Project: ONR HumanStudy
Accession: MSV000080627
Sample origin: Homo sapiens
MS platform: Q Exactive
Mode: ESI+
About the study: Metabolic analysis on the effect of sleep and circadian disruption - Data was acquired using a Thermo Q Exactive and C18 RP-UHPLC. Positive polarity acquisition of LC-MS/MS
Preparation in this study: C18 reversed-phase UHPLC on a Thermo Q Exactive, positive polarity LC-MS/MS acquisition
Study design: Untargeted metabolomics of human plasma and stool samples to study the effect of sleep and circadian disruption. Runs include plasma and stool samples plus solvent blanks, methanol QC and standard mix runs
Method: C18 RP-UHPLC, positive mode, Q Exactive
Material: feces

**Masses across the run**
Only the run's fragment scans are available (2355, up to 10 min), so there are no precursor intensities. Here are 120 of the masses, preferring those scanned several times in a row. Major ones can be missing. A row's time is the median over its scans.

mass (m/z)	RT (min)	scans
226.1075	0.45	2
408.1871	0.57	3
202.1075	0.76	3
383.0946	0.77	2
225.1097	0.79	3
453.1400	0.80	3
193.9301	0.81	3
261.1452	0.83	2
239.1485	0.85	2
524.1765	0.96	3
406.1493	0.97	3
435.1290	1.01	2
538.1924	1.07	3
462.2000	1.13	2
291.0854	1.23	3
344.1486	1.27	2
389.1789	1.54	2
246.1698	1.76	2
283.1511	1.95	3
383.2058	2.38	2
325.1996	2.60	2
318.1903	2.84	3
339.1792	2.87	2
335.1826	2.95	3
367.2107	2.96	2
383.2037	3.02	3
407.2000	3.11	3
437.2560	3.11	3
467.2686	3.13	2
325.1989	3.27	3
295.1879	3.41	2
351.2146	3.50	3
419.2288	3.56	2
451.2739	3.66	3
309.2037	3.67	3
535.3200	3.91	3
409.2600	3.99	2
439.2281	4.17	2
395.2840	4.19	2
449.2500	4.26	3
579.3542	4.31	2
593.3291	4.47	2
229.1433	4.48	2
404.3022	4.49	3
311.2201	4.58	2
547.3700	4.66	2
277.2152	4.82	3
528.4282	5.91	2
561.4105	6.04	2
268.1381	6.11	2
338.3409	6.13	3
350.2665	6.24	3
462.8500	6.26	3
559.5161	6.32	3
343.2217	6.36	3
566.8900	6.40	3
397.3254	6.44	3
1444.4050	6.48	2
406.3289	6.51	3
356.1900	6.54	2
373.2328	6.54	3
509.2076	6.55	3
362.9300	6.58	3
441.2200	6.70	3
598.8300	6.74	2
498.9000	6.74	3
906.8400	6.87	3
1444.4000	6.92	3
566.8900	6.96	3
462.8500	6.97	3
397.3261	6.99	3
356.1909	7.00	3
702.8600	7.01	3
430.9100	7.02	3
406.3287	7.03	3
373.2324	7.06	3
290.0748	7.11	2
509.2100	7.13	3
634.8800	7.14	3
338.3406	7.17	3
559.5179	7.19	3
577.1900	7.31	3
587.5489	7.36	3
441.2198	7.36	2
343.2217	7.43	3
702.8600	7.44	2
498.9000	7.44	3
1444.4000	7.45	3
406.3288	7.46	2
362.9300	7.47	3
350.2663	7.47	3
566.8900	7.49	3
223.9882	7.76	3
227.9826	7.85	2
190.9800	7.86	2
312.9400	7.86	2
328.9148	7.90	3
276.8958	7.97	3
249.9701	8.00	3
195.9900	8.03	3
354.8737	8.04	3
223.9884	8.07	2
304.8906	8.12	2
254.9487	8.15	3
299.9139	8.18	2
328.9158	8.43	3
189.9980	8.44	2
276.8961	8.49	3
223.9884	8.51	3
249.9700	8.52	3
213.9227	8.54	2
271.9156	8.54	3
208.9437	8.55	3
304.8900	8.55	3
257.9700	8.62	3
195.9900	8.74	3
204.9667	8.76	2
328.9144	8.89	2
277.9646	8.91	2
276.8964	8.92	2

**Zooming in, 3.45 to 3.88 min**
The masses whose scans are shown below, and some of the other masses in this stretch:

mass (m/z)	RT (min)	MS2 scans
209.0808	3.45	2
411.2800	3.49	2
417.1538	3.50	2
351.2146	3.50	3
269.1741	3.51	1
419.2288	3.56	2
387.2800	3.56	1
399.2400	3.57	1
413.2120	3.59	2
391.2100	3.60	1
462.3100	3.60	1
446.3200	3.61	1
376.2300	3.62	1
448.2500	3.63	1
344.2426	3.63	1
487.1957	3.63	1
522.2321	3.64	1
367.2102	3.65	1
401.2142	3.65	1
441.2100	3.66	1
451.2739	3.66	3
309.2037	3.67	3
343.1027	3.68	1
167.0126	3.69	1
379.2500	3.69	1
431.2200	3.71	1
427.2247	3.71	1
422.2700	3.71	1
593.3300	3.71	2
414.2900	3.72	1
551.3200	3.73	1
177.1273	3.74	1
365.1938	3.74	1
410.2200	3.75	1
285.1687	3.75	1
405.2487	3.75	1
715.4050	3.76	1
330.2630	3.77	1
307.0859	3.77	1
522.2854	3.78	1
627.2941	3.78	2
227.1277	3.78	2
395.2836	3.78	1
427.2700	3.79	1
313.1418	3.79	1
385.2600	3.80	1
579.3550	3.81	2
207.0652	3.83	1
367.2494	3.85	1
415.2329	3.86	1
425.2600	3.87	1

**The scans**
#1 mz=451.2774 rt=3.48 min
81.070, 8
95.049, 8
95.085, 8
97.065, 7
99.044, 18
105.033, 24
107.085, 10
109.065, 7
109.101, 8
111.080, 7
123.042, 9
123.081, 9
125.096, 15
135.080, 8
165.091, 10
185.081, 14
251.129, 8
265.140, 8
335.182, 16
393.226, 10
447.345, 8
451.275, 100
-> Fragments with one fitting formula: 109.101 C8H13+, 107.085 C8H11+, 95.085 C7H11+, 81.070 C6H9+.

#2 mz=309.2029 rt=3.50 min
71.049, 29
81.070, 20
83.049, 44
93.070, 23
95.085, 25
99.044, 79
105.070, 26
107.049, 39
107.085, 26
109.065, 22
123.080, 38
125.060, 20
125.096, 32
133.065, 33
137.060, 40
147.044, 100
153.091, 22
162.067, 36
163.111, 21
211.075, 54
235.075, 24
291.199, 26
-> The ion is C18H29O4+. A better scan would help confirm this. Confidence 0.91.
Fragment ions: 163.111 = C11H15O+; 153.091 = C9H13O2+; 147.044 = C9H7O2+; 137.060 = C8H9O2+; 133.065 = C9H9O+; 125.060 = C7H9O2+; 109.065 = C7H9O+; 107.085 = C8H11+; 107.049 = C7H7O+; 105.070 = C8H9+; 99.044 = C5H7O2+; 95.085 = C7H11+; 93.070 = C7H9+; 83.049 = C5H7O+; 81.070 = C6H9+; 71.049 = C4H7O+

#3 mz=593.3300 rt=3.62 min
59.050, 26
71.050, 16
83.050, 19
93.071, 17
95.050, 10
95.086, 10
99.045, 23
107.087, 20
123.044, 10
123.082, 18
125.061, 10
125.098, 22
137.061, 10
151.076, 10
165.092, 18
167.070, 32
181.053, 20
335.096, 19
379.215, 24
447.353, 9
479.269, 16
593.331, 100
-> Fragments with one fitting formula: 137.061 C8H9O2+, 125.061 C7H9O2+, 99.045 C5H7O2+, 95.086 C7H11+, 93.071 C7H9+, 83.050 C5H7O+, 59.050 C3H7O+.

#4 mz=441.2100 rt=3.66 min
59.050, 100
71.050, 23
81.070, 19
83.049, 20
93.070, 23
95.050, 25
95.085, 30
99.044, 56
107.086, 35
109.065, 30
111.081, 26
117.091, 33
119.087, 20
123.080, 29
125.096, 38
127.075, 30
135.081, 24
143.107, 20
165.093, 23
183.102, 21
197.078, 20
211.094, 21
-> Fragments with one fitting formula: 119.087 C9H11+, 107.086 C8H11+, 95.085 C7H11+, 95.050 C6H7O+, 93.070 C7H9+, 81.070 C6H9+, 71.050 C4H7O+, 59.050 C3H7O+.

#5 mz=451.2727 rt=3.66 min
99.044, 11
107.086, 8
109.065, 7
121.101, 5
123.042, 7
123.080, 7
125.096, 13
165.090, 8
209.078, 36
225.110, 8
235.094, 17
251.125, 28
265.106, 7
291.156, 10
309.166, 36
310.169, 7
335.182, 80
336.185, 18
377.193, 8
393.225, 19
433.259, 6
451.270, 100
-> Fragments with one fitting formula: 121.101 C9H13+, 107.086 C8H11+.

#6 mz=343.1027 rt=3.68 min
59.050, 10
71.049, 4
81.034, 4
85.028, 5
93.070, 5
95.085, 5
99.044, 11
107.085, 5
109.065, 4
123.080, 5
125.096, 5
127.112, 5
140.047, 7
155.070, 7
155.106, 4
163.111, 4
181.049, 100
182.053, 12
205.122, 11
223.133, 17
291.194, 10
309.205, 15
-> Tentative composition C15H19O9+. Confidence 0.69.
Fragment ions: 181.049 = C9H9O4+; 155.106 = C9H15O2+; 155.070 = C8H11O3+; 127.112 = C8H15O+; 107.085 = C8H11+; 99.044 = C5H7O2+; 95.085 = C7H11+; 93.070 = C7H9+; 85.028 = C4H5O2+; 81.034 = C5H5O+; 59.050 = C3H7O+

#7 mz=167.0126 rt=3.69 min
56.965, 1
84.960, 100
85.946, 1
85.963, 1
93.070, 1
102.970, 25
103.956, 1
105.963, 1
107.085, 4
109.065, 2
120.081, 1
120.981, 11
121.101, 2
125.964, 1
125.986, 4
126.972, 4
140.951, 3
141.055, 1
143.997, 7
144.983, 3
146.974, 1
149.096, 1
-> Reads as inorganic or metal-containing ion. Confidence 0.80.

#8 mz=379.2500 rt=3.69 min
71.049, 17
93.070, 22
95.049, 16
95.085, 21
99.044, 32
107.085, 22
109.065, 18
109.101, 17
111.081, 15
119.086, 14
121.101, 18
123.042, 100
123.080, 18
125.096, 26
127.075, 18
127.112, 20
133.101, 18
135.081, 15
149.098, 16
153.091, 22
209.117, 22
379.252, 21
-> Ion C22H35O5+, likely [M+H]+ of C22H34O5; structure open. Confidence 0.83.
Fragment ions: 379.252 = precursor; 209.117 = C12H17O3+; 153.091 = C9H13O2+; 135.081 = C9H11O+; 133.101 = C10H13+; 127.112 = C8H15O+; 127.075 = C7H11O2+; 121.101 = C9H13+; 119.086 = C9H11+; 111.081 = C7H11O+; 109.101 = C8H13+; 109.065 = C7H9O+; 107.085 = C8H11+; 99.044 = C5H7O2+; 95.085 = C7H11+; 95.049 = C6H7O+; 93.070 = C7H9+; 71.049 = C4H7O+

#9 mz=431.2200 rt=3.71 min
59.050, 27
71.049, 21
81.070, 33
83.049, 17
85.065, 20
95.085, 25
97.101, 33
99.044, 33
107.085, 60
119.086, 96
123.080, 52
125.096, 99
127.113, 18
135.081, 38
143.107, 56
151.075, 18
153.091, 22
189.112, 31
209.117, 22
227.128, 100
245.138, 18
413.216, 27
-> Tentative composition C23H31N2O6+. The call may need more than this one scan. Confidence 0.54.
Fragment ions: 245.138 = C12H21O5+; 227.128 = C12H19O4+; 209.117 = C12H17O3+; 189.112 = C9H17O4+; 153.091 = C9H13O2+; 151.075 = C9H11O2+; 143.107 = C8H15O2+; 135.081 = C9H11O+; 119.086 = C9H11+; 107.085 = C8H11+; 99.044 = C5H7O2+; 97.101 = C7H13+; 95.085 = C7H11+; 85.065 = C5H9O+; 83.049 = C5H7O+; 81.070 = C6H9+; 71.049 = C4H7O+; 59.050 = C3H7O+

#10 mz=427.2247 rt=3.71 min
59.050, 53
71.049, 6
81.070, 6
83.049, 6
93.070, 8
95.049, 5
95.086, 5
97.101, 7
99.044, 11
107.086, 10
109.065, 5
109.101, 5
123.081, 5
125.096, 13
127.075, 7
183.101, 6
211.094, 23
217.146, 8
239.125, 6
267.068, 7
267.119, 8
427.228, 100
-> Fragments with one fitting formula: 109.101 C8H13+, 107.086 C8H11+, 97.101 C7H13+, 95.086 C7H11+, 93.070 C7H9+, 81.070 C6H9+, 59.050 C3H7O+.

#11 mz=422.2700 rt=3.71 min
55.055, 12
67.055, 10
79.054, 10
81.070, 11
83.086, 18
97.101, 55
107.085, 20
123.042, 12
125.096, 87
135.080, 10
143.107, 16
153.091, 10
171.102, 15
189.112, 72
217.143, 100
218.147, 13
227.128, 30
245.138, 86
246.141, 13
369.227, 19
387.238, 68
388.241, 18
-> Fragments with one fitting formula: 107.085 C8H11+, 97.101 C7H13+, 83.086 C6H11+, 81.070 C6H9+, 79.054 C6H7+, 67.055 C5H7+, 55.055 C4H7+.

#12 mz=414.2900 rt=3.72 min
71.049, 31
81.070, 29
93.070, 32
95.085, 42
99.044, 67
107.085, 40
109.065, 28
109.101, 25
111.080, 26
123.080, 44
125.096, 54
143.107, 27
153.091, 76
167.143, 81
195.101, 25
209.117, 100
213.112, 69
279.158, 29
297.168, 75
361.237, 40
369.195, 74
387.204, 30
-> Fragments with one fitting formula: 109.101 C8H13+, 107.085 C8H11+, 95.085 C7H11+, 93.070 C7H9+, 81.070 C6H9+.

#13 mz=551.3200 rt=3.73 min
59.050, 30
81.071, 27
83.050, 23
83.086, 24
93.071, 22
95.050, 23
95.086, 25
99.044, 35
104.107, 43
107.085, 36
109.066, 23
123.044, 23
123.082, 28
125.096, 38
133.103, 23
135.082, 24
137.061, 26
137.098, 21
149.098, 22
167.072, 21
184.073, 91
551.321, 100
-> Fragments with one fitting formula: 109.066 C7H9O+, 107.085 C8H11+, 104.107 C5H14NO+, 95.086 C7H11+, 95.050 C6H7O+, 93.071 C7H9+, 83.086 C6H11+, 83.050 C5H7O+, 81.071 C6H9+, 59.050 C3H7O+.

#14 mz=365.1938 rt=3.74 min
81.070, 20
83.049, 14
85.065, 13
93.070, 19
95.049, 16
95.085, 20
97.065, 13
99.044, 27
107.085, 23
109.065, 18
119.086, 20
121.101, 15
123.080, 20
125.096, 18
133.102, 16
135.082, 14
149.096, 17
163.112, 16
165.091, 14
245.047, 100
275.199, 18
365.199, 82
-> Tentative composition C20H29O6+. A better scan would help confirm this. Confidence 0.59.
Fragment ions: 365.199 = precursor; 275.199 = C18H27O2+ (C2H2O4 lost); 165.091 = C10H13O2+; 163.112 = C11H15O+; 149.096 = C10H13O+; 133.102 = C10H13+; 121.101 = C9H13+; 119.086 = C9H11+; 109.065 = C7H9O+; 107.085 = C8H11+; 99.044 = C5H7O2+; 97.065 = C6H9O+; 95.085 = C7H11+; 95.049 = C6H7O+; 93.070 = C7H9+; 85.065 = C5H9O+; 83.049 = C5H7O+; 81.070 = C6H9+

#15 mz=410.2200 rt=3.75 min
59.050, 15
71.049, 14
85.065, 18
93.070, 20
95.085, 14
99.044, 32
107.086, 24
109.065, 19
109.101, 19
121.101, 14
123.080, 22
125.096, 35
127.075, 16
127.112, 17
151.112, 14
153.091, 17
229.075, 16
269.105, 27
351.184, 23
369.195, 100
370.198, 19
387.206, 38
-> Fragments with one fitting formula: 121.101 C9H13+, 109.101 C8H13+, 107.086 C8H11+, 95.085 C7H11+, 93.070 C7H9+, 59.050 C3H7O+.

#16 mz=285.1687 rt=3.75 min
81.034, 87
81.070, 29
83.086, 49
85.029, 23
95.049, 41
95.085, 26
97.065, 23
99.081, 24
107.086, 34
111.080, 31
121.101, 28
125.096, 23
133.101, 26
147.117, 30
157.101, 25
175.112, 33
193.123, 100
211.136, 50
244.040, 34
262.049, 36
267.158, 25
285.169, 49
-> Ion C15H25O5+, likely [M+H]+ of C15H24O5; structure open. Confidence 0.70.
Structure candidates for C15H24O5 [M+H]+, most likely first: O=C(CCCCCCCc1ccco1)OCC(O)CO (in silico), p=11%; CCC=CCC1C(=O)CCC1CC(=O)OCC(O)CO, p=10%; something else, p=79%
Fragment ions: 285.169 = precursor; 267.158 = C15H23O4+ (H2O lost); 193.123 = C12H17O2+ (C3H8O3 lost); 175.112 = C12H15O+; 157.101 = C12H13+; 147.117 = C11H15+; 133.101 = C10H13+; 121.101 = C9H13+; 111.080 = C7H11O+; 107.086 = C8H11+; 99.081 = C6H11O+; 97.065 = C6H9O+; 95.085 = C7H11+; 95.049 = C6H7O+; 85.029 = C4H5O2+; 83.086 = C6H11+; 81.070 = C6H9+; 81.034 = C5H5O+

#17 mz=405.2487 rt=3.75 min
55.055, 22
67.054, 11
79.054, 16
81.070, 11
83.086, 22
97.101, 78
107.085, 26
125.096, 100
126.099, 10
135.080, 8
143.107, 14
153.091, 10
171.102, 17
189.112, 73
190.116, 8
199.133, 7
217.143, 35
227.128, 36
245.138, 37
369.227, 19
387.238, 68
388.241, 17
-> Tentative composition C20H37O8+.
Fragment ions: 387.238 = C20H35O7+ (H2O lost); 369.227 = C20H33O6+ (2 H2O lost); 245.138 = C12H21O5+; 227.128 = C12H19O4+; 217.143 = C11H21O4+; 199.133 = C11H19O3+; 189.112 = C9H17O4+; 171.102 = C9H15O3+; 153.091 = C9H13O2+; 143.107 = C8H15O2+; 135.080 = C9H11O+; 107.085 = C8H11+; 97.101 = C7H13+; 83.086 = C6H11+; 81.070 = C6H9+; 79.054 = C6H7+; 67.054 = C5H7+; 55.055 = C4H7+

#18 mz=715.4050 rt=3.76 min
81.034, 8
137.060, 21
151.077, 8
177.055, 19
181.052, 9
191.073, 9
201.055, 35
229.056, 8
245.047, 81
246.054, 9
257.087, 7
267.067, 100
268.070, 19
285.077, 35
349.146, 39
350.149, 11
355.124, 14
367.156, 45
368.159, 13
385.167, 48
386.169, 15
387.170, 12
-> Fragments with one fitting formula: 81.034 C5H5O+.

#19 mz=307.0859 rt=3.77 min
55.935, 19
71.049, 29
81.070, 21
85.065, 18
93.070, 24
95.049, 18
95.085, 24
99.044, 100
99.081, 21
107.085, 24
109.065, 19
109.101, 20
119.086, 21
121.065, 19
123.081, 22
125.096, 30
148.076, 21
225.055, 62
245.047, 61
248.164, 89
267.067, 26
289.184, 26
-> Tentative composition C13H15N4O3S+. Another ion of the same compound would help confirm this. Confidence 0.69.
Fragment ions: 148.076 = C9H10NO+; 121.065 = C8H9O+; 119.086 = C9H11+; 109.065 = C7H9O+; 107.085 = C8H11+; 99.081 = C6H11O+; 99.044 = C5H7O2+; 95.085 = C7H11+; 95.049 = C6H7O+; 93.070 = C7H9+; 85.065 = C5H9O+; 81.070 = C6H9+; 71.049 = C4H7O+

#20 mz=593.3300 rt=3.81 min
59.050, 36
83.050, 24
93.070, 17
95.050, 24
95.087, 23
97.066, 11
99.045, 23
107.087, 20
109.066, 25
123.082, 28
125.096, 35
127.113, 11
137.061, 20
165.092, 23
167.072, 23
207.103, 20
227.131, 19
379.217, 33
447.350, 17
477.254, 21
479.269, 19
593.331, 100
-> Tentatively Urobilinogen, CCC1=C(C)C(Cc2[nH]c(Cc3[nH]c(CC4NC(=O)C(C)=C4CC)c(C)c3CCC(=O)O)c(CCC(=O)O)c2C)NC1=O or a related isomer (C33H44N4O6, [M+H]+). A better scan would help confirm this. Confidence 0.50.
Structure candidates for C33H44N4O6 [M+H]+, most likely first: Urobilinogen, CCC1=C(C)C(Cc2[nH]c(Cc3[nH]c(CC4NC(=O)C(C)=C4CC)c(C)c3CCC(=O)O)c(CCC(=O)O)c2C)NC1=O, p=34%; C=CC1=C(C)C(Cc2[nH]c(Cc3[nH]c(CC4NC(=O)C(C)C4CC)c(C)c3CCC(=O)O)c(CCC(=O)O)c2C)NC1=O, p=4%; CCC=C(C)C(Cc1[nH]c(C=C2N=C(CC3NC(=O)C(C)=C3CC)C(C)=C2CCC(=O)O)c(CCC(=O)O)c1C)NC=O, p=3%; something else, p=59%
Fragment ions: 593.331 = precursor; 477.254 = C32H33N2O2+; 447.350 = C29H43N4+; 207.103 = C12H15O3+; 165.092 = C10H13O2+; 109.066 = C7H9O+; 107.087 = C8H11+; 99.045 = C5H7O2+; 97.066 = C6H9O+; 95.087 = C7H11+; 95.050 = C6H7O+; 93.070 = C7H9+; 83.050 = C5H7O+; 59.050 = C3H7O+

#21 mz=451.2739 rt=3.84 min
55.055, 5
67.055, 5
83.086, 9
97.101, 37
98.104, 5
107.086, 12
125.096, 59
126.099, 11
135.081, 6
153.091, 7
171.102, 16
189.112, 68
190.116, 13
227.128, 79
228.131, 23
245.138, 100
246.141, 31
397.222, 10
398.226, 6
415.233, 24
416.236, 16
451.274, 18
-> Tentative composition C21H40NO9+.

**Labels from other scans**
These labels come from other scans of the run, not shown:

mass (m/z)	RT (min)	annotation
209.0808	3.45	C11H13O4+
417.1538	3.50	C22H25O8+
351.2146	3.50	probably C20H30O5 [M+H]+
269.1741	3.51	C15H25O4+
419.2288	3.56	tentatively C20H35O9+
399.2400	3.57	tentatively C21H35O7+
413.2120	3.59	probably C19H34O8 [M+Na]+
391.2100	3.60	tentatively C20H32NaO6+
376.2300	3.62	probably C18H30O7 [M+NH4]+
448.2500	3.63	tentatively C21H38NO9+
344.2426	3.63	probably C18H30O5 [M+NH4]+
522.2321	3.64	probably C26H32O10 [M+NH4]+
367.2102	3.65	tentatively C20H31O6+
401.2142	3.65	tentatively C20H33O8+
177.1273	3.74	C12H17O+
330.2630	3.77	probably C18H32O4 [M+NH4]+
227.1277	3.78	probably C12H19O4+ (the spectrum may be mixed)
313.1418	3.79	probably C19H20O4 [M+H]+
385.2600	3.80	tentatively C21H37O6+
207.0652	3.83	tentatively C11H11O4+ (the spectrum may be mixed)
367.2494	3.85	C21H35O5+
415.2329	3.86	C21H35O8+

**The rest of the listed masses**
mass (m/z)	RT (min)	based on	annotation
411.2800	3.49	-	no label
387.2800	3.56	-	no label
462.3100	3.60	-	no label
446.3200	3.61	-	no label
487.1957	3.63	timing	probably [M+H-H2O]+ of the molecule that gives 522.2321 (C26H32O10)
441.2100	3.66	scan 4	no label
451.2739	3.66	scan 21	perhaps an isotope peak of C21H40NO9+
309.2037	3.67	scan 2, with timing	probably [M+H-H2O]+ of the molecule that gives 344.2426 (C18H30O5)
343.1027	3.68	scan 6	tentatively C15H19O9+
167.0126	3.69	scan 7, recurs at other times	probably an inorganic or metal-containing ion (perhaps background, or a peak's tail)
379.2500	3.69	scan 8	probably C22H34O5 [M+H]+
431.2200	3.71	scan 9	tentatively C23H31N2O6+
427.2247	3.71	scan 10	no label
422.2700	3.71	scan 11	no label
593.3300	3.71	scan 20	tentatively Urobilinogen or an isomer, C33H44N4O6 [M+H]+
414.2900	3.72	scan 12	no label
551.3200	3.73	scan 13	no label
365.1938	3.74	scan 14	tentatively C20H29O6+
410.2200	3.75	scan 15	no label
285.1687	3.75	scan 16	probably C15H24O5 [M+H]+
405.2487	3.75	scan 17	tentatively C20H37O8+
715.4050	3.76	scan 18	no label
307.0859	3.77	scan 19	tentatively C13H15N4O3S+
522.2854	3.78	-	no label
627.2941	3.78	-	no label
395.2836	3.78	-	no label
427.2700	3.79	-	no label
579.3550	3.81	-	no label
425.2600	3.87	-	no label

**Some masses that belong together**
- At 3.63 min, 2 masses probably come from one molecule, C18H30O5: 344.2426 [M+NH4]+ and 309.2037 [M+H-H2O]+.
- At 3.64 min, 2 masses probably come from one molecule, C26H32O10: 522.2321 [M+NH4]+ and 487.1957 [M+H-H2O]+.